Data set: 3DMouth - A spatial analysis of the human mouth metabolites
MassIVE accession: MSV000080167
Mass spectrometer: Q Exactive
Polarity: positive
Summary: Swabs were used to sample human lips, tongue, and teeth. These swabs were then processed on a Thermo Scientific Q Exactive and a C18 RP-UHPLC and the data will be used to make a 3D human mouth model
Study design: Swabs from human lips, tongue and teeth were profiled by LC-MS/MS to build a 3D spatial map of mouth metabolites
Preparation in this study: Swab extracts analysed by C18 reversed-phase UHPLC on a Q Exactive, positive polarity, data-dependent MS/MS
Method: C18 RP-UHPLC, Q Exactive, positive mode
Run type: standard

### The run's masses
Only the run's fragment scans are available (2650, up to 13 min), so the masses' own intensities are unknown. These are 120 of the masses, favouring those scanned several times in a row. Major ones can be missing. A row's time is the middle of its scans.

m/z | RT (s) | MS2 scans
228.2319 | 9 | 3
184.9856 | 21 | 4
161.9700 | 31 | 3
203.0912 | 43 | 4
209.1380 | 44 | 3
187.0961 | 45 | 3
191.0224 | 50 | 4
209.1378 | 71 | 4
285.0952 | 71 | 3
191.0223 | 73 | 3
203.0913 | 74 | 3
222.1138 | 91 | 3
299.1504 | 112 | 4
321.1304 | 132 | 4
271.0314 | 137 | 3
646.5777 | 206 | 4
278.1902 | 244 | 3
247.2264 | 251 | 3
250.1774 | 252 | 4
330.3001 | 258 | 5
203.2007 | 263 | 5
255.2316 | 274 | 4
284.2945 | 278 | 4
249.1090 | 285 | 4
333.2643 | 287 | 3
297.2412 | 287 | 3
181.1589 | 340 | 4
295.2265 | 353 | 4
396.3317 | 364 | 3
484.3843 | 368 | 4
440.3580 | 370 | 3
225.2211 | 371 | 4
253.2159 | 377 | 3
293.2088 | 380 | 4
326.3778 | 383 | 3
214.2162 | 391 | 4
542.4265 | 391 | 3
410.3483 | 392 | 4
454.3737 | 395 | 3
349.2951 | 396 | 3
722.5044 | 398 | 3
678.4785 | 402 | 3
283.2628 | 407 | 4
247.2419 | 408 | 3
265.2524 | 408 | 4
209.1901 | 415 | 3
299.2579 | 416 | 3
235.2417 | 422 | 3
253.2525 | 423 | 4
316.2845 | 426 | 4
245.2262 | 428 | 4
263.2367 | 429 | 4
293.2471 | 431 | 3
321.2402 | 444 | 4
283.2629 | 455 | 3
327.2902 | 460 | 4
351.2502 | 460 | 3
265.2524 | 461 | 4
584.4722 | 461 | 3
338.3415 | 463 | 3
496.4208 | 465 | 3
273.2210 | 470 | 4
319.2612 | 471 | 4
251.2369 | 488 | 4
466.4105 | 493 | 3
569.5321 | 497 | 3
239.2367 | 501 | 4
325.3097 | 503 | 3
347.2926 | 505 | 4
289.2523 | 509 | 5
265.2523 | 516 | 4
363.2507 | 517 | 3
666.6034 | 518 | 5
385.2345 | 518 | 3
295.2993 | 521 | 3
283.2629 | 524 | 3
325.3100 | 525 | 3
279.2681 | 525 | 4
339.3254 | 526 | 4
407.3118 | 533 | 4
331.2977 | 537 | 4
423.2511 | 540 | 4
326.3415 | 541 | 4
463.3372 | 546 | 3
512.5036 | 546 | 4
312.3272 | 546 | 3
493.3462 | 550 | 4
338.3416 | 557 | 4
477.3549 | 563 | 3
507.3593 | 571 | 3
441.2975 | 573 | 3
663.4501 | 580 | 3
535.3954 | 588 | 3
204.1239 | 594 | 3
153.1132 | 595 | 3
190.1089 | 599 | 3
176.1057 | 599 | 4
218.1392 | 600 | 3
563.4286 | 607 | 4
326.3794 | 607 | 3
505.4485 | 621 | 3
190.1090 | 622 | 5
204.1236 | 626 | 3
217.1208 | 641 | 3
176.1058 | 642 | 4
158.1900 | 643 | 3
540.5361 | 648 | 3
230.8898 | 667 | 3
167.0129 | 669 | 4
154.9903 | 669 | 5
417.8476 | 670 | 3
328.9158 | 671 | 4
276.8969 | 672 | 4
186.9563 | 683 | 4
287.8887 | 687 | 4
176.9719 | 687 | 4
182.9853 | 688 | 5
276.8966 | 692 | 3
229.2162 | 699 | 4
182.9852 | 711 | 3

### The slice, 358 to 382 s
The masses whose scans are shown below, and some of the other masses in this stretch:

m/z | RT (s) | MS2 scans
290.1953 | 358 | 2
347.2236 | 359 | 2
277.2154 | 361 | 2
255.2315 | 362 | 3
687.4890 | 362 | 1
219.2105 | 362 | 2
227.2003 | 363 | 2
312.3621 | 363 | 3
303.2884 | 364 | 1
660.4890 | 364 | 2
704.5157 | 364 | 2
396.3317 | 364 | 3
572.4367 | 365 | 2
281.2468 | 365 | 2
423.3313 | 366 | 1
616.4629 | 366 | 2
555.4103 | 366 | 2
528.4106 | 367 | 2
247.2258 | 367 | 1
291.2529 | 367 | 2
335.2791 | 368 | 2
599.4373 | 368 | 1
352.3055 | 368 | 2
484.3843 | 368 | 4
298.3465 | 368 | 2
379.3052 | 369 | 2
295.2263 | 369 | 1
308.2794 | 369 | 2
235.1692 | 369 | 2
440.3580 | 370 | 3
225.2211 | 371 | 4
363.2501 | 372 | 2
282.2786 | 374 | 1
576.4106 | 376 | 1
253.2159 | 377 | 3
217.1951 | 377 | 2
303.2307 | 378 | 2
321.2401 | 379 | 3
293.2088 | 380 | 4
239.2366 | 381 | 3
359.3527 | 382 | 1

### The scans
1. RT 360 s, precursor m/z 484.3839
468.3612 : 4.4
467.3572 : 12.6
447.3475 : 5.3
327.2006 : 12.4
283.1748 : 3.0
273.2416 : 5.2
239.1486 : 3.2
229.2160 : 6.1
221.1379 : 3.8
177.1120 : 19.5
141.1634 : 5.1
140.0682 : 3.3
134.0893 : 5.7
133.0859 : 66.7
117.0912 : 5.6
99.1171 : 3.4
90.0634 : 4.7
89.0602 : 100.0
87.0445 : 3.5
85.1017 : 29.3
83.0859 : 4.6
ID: [M+NH4]+ of C24H50O8; a weak lead is CCCCCCCCCCOCCOCCOCCOCCOCCOCCOCCO or something close to it. (p = 0.65). Likely class: Organooxygen compounds.
Assigned peaks:
467.3572 = C24H51O8+
327.2006 = C14H31O8+
229.2160 = C14H29O2+
177.1120 = C8H17O4+
141.1634 = C10H21+
133.0859 = C6H13O3+
117.0912 = C6H13O2+
89.0602 = C4H9O2+
85.1017 = C6H13+
83.0859 = C6H11+

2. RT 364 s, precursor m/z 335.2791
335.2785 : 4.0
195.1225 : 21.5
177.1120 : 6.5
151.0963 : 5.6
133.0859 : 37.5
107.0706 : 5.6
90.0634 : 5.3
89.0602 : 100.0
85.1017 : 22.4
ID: Composition C18H39O5+; not identified further. (p = 1.00).
Assigned peaks:
335.2785 = C18H39O5+ (precursor)
195.1225 = C8H19O5+
151.0963 = C6H15O4+
107.0706 = C4H11O3+
85.1017 = C6H13+

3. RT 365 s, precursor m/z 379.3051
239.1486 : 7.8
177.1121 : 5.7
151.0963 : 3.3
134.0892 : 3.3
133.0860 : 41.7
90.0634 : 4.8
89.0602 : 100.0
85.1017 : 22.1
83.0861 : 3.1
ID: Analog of Laureth-5 (CCCCCCCCCCCCOCCOCCOCCOCCOCCO); mass difference -28.0313, -C2H4. Likely C20H42O6, observed as [M+H]+. Most simply C2H4 fewer (chain two carbons shorter), position undetermined. The formula is firmer than the structure.
Assigned peaks:
239.1486 = C10H23O6+
177.1121 = C8H17O4+
151.0963 = C6H15O4+
133.0860 = C6H13O3+
89.0602 = C4H9O2+
85.1017 = C6H13+
83.0861 = C6H11+

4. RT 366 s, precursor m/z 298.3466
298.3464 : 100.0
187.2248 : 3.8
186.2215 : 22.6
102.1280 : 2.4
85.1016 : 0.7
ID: Composition C20H44N+; not identified further. (p = 0.97). Likely class: Organonitrogen compounds.
Assigned peaks:
298.3464 = C20H44N+ (precursor)
186.2215 = C12H28N+
102.1280 = C6H16N+

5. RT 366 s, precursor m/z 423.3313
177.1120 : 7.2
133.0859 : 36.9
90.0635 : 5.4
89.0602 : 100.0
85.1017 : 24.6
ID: [M+H]+ of C22H46O7; a weak lead is CCCCCCCCCCOCCOCCOCCOCCOCCOCCO or something close to it. (p = 0.63). Likely class: Organooxygen compounds.
Assigned peaks:
177.1120 = C8H17O4+
133.0859 = C6H13O3+
89.0602 = C4H9O2+
85.1017 = C6H13+

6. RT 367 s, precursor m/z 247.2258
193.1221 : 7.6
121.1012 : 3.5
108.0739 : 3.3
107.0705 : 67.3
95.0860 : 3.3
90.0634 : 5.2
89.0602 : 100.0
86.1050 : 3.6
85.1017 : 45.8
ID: [M+H]+ of C14H30O3; a weak lead is 2-(2-decoxyethoxy)ethanol, CCCCCCCCCCOCCOCCO or something close to it. (p = 0.60). Likely class: Organooxygen compounds.
Assigned peaks:
107.0705 = C4H11O3+
85.1017 = C6H13+

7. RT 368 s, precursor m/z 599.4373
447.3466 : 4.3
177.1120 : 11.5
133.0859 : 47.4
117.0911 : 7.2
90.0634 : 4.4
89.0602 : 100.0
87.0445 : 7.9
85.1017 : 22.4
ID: [M+H]+ of C30H62O11; a weak lead is CCCCCCCCCCOCCOCCOCCOCCOCCOCCOCCOCCOCCOCCO or something close to it. (p = 0.58). Likely class: Organooxygen compounds.
Assigned peaks:
177.1120 = C8H17O4+
133.0859 = C6H13O3+
117.0911 = C6H13O2+
89.0602 = C4H9O2+
87.0445 = C4H7O2+
85.1017 = C6H13+

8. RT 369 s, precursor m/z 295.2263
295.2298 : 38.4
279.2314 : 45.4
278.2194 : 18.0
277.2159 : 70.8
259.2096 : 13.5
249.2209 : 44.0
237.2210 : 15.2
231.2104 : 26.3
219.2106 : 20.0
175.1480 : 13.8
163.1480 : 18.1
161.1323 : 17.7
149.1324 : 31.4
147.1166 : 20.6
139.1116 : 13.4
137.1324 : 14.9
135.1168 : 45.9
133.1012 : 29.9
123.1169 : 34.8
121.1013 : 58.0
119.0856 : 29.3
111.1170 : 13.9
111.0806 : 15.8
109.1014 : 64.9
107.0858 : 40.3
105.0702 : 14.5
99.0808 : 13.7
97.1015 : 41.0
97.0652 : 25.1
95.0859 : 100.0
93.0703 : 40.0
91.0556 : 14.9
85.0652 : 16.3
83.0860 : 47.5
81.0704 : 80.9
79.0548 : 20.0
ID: Composition C18H31O3+; not identified further. (p = 1.00).
Assigned peaks:
295.2298 = C18H31O3+ (precursor)
277.2159 = C18H29O2+
249.2209 = C17H29O+
237.2210 = C16H29O+
231.2104 = C17H27+
219.2106 = C16H27+
175.1480 = C13H19+
163.1480 = C12H19+
161.1323 = C12H17+
149.1324 = C11H17+
147.1166 = C11H15+
139.1116 = C9H15O+
137.1324 = C10H17+
135.1168 = C10H15+
133.1012 = C10H13+
121.1013 = C9H13+
119.0856 = C9H11+
111.1170 = C8H15+
111.0806 = C7H11O+
109.1014 = C8H13+
107.0858 = C8H11+
105.0702 = C8H9+
99.0808 = C6H11O+
97.1015 = C7H13+
97.0652 = C6H9O+
95.0859 = C7H11+
93.0703 = C7H9+
85.0652 = C5H9O+
83.0860 = C6H11+
81.0704 = C6H9+
79.0548 = C6H7+

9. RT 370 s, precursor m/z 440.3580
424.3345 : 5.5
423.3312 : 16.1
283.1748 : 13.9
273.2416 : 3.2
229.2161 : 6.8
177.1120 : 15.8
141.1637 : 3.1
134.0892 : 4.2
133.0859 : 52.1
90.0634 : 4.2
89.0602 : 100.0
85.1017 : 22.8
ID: Elutes with scan 5, and together they fit one molecule, C22H46O7, as [M+H]+ there and [M+NH4]+ here. That would make the ion C22H50NO7+.
Assigned peaks:
423.3312 = C22H47O7+
283.1748 = C12H27O7+
229.2161 = C14H29O2+
177.1120 = C8H17O4+
133.0859 = C6H13O3+
89.0602 = C4H9O2+
85.1017 = C6H13+
Chance of each structure for C22H46O7 [M+NH4]+:
45% CCCCCCCCCCOCCOCCOCCOCCOCCOCCO
6% CC(C)CCCCCCCOCCOCCOCCOCCOCCOCCO
49% other

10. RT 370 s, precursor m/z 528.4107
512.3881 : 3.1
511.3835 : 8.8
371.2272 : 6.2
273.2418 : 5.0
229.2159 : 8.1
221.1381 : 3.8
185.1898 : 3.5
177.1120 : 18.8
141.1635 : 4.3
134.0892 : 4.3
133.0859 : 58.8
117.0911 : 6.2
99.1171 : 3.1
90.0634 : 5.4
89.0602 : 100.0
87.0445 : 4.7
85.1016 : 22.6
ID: [M+NH4]+ of C26H54O9; a weak lead is CCCCCCCCCCOCCOCCOCCOCCOCCOCCOCCOCCO or something close to it. (p = 0.69).
Assigned peaks:
511.3835 = C26H55O9+
371.2272 = C16H35O9+
273.2418 = C16H33O3+
229.2159 = C14H29O2+
177.1120 = C8H17O4+
141.1635 = C10H21+
133.0859 = C6H13O3+
117.0911 = C6H13O2+
89.0602 = C4H9O2+
87.0445 = C4H7O2+
85.1016 = C6H13+

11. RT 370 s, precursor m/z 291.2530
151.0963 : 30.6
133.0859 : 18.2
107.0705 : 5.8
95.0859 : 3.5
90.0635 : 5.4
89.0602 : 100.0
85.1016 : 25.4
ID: C16H35O4+; most likely C16H34O4 as [M+H]+. No structure assigned. (p = 0.99).
Assigned peaks:
151.0963 = C6H15O4+
107.0705 = C4H11O3+
85.1016 = C6H13+

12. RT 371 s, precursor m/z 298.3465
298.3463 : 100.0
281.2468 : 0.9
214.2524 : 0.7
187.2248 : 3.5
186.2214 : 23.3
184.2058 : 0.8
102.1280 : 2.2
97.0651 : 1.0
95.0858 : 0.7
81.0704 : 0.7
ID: Composition C20H44N+; not identified further. (p = 0.97). Likely class: Organonitrogen compounds.
Assigned peaks:
298.3463 = C20H44N+ (precursor)
186.2214 = C12H28N+
102.1280 = C6H16N+

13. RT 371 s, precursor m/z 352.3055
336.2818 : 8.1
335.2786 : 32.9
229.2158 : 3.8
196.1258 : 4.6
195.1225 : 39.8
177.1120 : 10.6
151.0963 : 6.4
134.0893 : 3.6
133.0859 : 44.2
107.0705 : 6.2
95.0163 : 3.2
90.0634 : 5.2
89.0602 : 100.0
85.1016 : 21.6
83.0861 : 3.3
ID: C18H42NO5+; most likely C18H38O5 as [M+NH4]+. No structure assigned. (p = 0.98). Likely class: Organooxygen compounds.
Assigned peaks:
335.2786 = C18H39O5+
195.1225 = C8H19O5+
151.0963 = C6H15O4+
107.0705 = C4H11O3+
85.1016 = C6H13+
Chance of each structure for C18H38O5 [M+NH4]+:
37% 2-[2-[2-(2-decoxyethoxy)ethoxy]ethoxy]ethanol, CCCCCCCCCCOCCOCCOCCOCCO
5% 2-[2-[2-[2-(8-methylnonoxy)ethoxy]ethoxy]ethoxy]ethanol, CC(C)CCCCCCCOCCOCCOCCOCCO
58% other

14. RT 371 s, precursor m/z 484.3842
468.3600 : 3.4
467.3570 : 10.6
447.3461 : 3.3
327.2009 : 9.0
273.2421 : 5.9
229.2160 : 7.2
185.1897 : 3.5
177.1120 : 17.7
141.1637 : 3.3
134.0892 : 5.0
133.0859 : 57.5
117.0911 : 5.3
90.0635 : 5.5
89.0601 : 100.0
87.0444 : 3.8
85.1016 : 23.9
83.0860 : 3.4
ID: [M+NH4]+ of C24H50O8; a weak lead is CCCCCCCCCCOCCOCCOCCOCCOCCOCCOCCO or something close to it. (p = 0.66).
Assigned peaks:
467.3570 = C24H51O8+
327.2009 = C14H31O8+
229.2160 = C14H29O2+
177.1120 = C8H17O4+
133.0859 = C6H13O3+
117.0911 = C6H13O2+
89.0601 = C4H9O2+
85.1016 = C6H13+

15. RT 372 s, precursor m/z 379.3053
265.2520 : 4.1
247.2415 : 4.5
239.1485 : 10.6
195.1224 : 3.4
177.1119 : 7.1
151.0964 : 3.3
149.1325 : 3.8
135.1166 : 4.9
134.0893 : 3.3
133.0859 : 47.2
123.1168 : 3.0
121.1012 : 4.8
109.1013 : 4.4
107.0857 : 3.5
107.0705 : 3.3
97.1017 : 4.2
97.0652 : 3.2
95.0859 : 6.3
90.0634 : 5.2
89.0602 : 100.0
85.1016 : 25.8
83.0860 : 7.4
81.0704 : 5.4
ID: Composition C20H43O6+; not identified further. (p = 1.00). Likely class: Organooxygen compounds.
Assigned peaks:
265.2520 = C18H33O+
247.2415 = C18H31+
239.1485 = C10H23O6+
177.1119 = C8H17O4+
135.1166 = C10H15+
133.0859 = C6H13O3+
121.1012 = C9H13+
109.1013 = C8H13+
97.1017 = C7H13+
95.0859 = C7H11+
89.0602 = C4H9O2+
85.1016 = C6H13+
83.0860 = C6H11+
81.0704 = C6H9+

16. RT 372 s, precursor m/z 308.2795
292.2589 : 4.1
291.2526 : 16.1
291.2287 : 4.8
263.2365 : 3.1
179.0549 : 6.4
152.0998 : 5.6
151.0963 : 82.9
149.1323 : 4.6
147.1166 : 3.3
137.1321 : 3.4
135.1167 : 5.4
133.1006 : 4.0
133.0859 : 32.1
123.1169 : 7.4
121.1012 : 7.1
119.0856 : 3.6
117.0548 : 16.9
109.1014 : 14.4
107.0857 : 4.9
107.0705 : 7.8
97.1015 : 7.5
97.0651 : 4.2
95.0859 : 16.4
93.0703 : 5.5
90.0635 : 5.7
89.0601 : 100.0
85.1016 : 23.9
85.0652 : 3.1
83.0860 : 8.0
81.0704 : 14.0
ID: Elutes with scan 11, and the two masses fit one molecule, C16H34O4, as [M+H]+ there and [M+NH4]+ here. [M+NH4]+ of C16H34O4; a weak lead is 2-[2-(2-decoxyethoxy)ethoxy]ethanol, CCCCCCCCCCOCCOCCOCCO or something close to it. (p = 0.52). Likely class: Organooxygen compounds.
Assigned peaks:
291.2526 = C16H35O4+
151.0963 = C6H15O4+
149.1323 = C11H17+
135.1167 = C10H15+
133.1006 = C10H13+
121.1012 = C9H13+
117.0548 = C5H9O3+
109.1014 = C8H13+
107.0857 = C8H11+
107.0705 = C4H11O3+
97.1015 = C7H13+
97.0651 = C6H9O+
95.0859 = C7H11+
93.0703 = C7H9+
85.1016 = C6H13+
83.0860 = C6H11+
81.0704 = C6H9+

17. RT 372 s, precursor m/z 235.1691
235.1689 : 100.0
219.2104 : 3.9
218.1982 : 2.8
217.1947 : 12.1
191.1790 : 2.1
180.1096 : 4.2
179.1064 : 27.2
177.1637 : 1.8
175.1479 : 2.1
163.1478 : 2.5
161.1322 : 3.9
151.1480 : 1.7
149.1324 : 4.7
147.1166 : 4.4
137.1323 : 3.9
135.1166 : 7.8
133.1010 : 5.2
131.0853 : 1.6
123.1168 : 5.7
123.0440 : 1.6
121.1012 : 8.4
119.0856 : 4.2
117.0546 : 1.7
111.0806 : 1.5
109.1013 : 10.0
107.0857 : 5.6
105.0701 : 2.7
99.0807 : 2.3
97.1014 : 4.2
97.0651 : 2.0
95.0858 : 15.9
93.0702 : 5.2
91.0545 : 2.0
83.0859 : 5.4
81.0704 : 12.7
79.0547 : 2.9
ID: C15H23O2+; most likely C15H22O2 as [M+H]+. No structure assigned. (p = 0.91).
Assigned peaks:
235.1689 = C15H23O2+ (precursor)
191.1790 = C14H23+
179.1064 = C11H15O2+
177.1637 = C13H21+
175.1479 = C13H19+
163.1478 = C12H19+
161.1322 = C12H17+
151.1480 = C11H19+
149.1324 = C11H17+
147.1166 = C11H15+
137.1323 = C10H17+
135.1166 = C10H15+
133.1010 = C10H13+
131.0853 = C10H11+
123.0440 = C7H7O2+
121.1012 = C9H13+
119.0856 = C9H11+
111.0806 = C7H11O+
109.1013 = C8H13+
107.0857 = C8H11+
105.0701 = C8H9+
99.0807 = C6H11O+
97.1014 = C7H13+
97.0651 = C6H9O+
95.0858 = C7H11+
93.0702 = C7H9+
91.0545 = C7H7+
83.0859 = C6H11+
81.0704 = C6H9+
79.0547 = C6H7+
Chance of each structure for C15H22O2 [M+H]+:
10% 3,5-Ditert-butyl-4-hydroxybenzaldehyde, CC(C)(C)c1cc(C=O)cc(C(C)(C)C)c1O
10% 3,5-Di-tert-butylsalicylaldehyde, CC(C)(C)c1cc(C=O)c(O)c(C(C)(C)C)c1
4% 3,5-Di-tert-butylbenzoic acid, CC(C)(C)c1cc(C(=O)O)cc(C(C)(C)C)c1
76% other

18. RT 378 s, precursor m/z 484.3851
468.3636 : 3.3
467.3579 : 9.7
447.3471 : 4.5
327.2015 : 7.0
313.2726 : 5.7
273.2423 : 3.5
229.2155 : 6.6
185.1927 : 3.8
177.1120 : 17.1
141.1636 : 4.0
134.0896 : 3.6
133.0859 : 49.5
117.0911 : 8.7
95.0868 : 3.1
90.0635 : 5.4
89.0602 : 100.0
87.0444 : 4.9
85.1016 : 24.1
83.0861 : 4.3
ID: [M+NH4]+ of C24H50O8; a weak lead is CCCCCCCCCCOCCOCCOCCOCCOCCOCCOCCO or something close to it. (p = 0.65). Likely class: Organooxygen compounds.
Assigned peaks:
467.3579 = C24H51O8+
327.2015 = C14H31O8+
177.1120 = C8H17O4+
133.0859 = C6H13O3+
117.0911 = C6H13O2+
89.0602 = C4H9O2+
87.0444 = C4H7O2+
85.1016 = C6H13+
83.0861 = C6H11+

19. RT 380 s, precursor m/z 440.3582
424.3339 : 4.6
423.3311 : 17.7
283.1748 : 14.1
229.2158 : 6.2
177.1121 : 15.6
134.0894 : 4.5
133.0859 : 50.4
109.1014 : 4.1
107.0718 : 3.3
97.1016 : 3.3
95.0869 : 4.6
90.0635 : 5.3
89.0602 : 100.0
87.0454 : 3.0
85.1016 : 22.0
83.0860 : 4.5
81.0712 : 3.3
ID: This mass peaks at the same time as that of scan 5, and the two masses fit one molecule, C22H46O7, as [M+H]+ there and [M+NH4]+ here. That would make the ion C22H50NO7+.
Assigned peaks:
423.3311 = C22H47O7+
283.1748 = C12H27O7+
229.2158 = C14H29O2+
177.1121 = C8H17O4+
133.0859 = C6H13O3+
109.1014 = C8H13+
89.0602 = C4H9O2+
85.1016 = C6H13+
83.0860 = C6H11+
Chance of each structure for C22H46O7 [M+NH4]+:
45% CCCCCCCCCCOCCOCCOCCOCCOCCOCCO
6% CC(C)CCCCCCCOCCOCCOCCOCCOCCOCCO
49% other

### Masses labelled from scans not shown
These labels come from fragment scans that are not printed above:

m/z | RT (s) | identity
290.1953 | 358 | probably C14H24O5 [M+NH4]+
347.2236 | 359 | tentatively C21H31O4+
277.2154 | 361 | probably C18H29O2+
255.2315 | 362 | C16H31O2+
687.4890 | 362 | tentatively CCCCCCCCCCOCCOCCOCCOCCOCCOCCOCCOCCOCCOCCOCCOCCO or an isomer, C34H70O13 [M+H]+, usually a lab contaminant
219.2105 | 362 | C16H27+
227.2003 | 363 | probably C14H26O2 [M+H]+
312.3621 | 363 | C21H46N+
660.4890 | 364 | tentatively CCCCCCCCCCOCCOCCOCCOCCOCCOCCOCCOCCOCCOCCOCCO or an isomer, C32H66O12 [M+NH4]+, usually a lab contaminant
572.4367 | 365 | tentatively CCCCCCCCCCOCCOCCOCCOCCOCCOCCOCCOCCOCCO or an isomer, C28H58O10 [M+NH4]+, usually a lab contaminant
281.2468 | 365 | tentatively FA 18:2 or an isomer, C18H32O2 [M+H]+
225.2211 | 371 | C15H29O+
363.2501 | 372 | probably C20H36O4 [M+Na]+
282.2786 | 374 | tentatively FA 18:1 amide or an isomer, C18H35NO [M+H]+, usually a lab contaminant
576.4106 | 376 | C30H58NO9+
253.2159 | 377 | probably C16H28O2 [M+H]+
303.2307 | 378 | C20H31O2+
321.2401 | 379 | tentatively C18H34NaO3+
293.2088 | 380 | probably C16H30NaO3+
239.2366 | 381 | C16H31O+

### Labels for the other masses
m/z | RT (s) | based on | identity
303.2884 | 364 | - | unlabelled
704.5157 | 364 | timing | probably [M+NH4]+ of the molecule that gives 687.4890 (C34H70O13), usually a lab contaminant
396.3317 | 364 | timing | probably [M+NH4]+ of the molecule that gives 379.3052 (C20H42O6), in a PEG-type series, so probably a contaminant
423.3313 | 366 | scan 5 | tentatively CCCCCCCCCCOCCOCCOCCOCCOCCOCCO or an isomer, C22H46O7 [M+H]+, usually a lab contaminant
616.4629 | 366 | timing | probably [M+NH4]+ of the molecule that gives 599.4373 (tentatively CCCCCCCCCCOCCOCCOCCOCCOCCOCCOCCOCCOCCOCCO or an isomer), usually a lab contaminant
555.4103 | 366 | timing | probably [M+H]+ of the molecule that gives 572.4367 (tentatively CCCCCCCCCCOCCOCCOCCOCCOCCOCCOCCOCCOCCO or an isomer), usually a lab contaminant
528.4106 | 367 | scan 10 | tentatively CCCCCCCCCCOCCOCCOCCOCCOCCOCCOCCOCCO or an isomer, C26H54O9 [M+NH4]+, usually a lab contaminant
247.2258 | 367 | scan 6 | tentatively 2-(2-decoxyethoxy)ethanol or an isomer, C14H30O3 [M+H]+, usually a lab contaminant
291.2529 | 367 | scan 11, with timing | probably [M+H]+ of the molecule that gives 308.2794 (tentatively 2-[2-(2-decoxyethoxy)ethoxy]ethanol or an isomer), usually a lab contaminant
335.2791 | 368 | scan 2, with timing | probably [M+H]+ of the molecule that gives 352.3055 (C18H38O5), in a PEG-type series, so probably a contaminant
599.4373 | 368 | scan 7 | tentatively CCCCCCCCCCOCCOCCOCCOCCOCCOCCOCCOCCOCCOCCO or an isomer, C30H62O11 [M+H]+, usually a lab contaminant
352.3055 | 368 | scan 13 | probably C18H38O5 [M+NH4]+, in a PEG-type series, so probably a contaminant
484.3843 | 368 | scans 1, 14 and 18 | tentatively CCCCCCCCCCOCCOCCOCCOCCOCCOCCOCCO or an isomer, C24H50O8 [M+NH4]+, usually a lab contaminant
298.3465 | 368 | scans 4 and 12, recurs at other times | C20H44N+ (perhaps background, or a peak's tail)
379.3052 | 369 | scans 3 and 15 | probably C20H42O6 [M+H]+, in a PEG-type series, so probably a contaminant
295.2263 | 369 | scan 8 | C18H31O3+
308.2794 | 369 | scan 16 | tentatively 2-[2-(2-decoxyethoxy)ethoxy]ethanol or an isomer, C16H34O4 [M+NH4]+, usually a lab contaminant
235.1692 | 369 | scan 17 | probably C15H22O2 [M+H]+
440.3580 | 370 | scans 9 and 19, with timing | probably [M+NH4]+ of the molecule that gives 423.3313 (tentatively CCCCCCCCCCOCCOCCOCCOCCOCCOCCO or an isomer), usually a lab contaminant
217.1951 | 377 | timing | probably [M+H-2H2O]+ of the molecule that gives 253.2159 (C16H28O2)
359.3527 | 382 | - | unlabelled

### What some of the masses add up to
- At 362 s, 2 masses probably come from one molecule, tentatively CCCCCCCCCCOCCOCCOCCOCCOCCOCCOCCOCCOCCOCCOCCOCCO or an isomer (C34H70O13), usually a lab contaminant: 687.4890 [M+H]+ and 704.5157 [M+NH4]+.
- At 365 s, 2 masses probably come from one molecule, tentatively CCCCCCCCCCOCCOCCOCCOCCOCCOCCOCCOCCOCCO or an isomer (C28H58O10), usually a lab contaminant: 572.4367 [M+NH4]+ and 555.4103 [M+H]+.
- At 366 s, 2 masses probably come from one molecule, tentatively CCCCCCCCCCOCCOCCOCCOCCOCCOCCO or an isomer (C22H46O7), usually a lab contaminant: 423.3313 [M+H]+ and 440.3580 [M+NH4]+.
- At 368 s, 2 masses probably come from one molecule, tentatively CCCCCCCCCCOCCOCCOCCOCCOCCOCCOCCOCCOCCOCCO or an isomer (C30H62O11), usually a lab contaminant: 599.4373 [M+H]+ and 616.4629 [M+NH4]+.
- At 368 s, 2 masses probably come from one molecule, C18H38O5, in a PEG-type series, so probably a contaminant: 352.3055 [M+NH4]+ and 335.2791 [M+H]+.
- At 369 s, 2 masses probably come from one molecule, C20H42O6, in a PEG-type series, so probably a contaminant: 379.3052 [M+H]+ and 396.3317 [M+NH4]+.
- At 369 s, 2 masses probably come from one molecule, tentatively 2-[2-(2-decoxyethoxy)ethoxy]ethanol or an isomer (C16H34O4), usually a lab contaminant: 308.2794 [M+NH4]+ and 291.2529 [M+H]+.
- At 377 s, 2 masses probably come from one molecule, C16H28O2: 253.2159 [M+H]+ and 217.1951 [M+H-2H2O]+.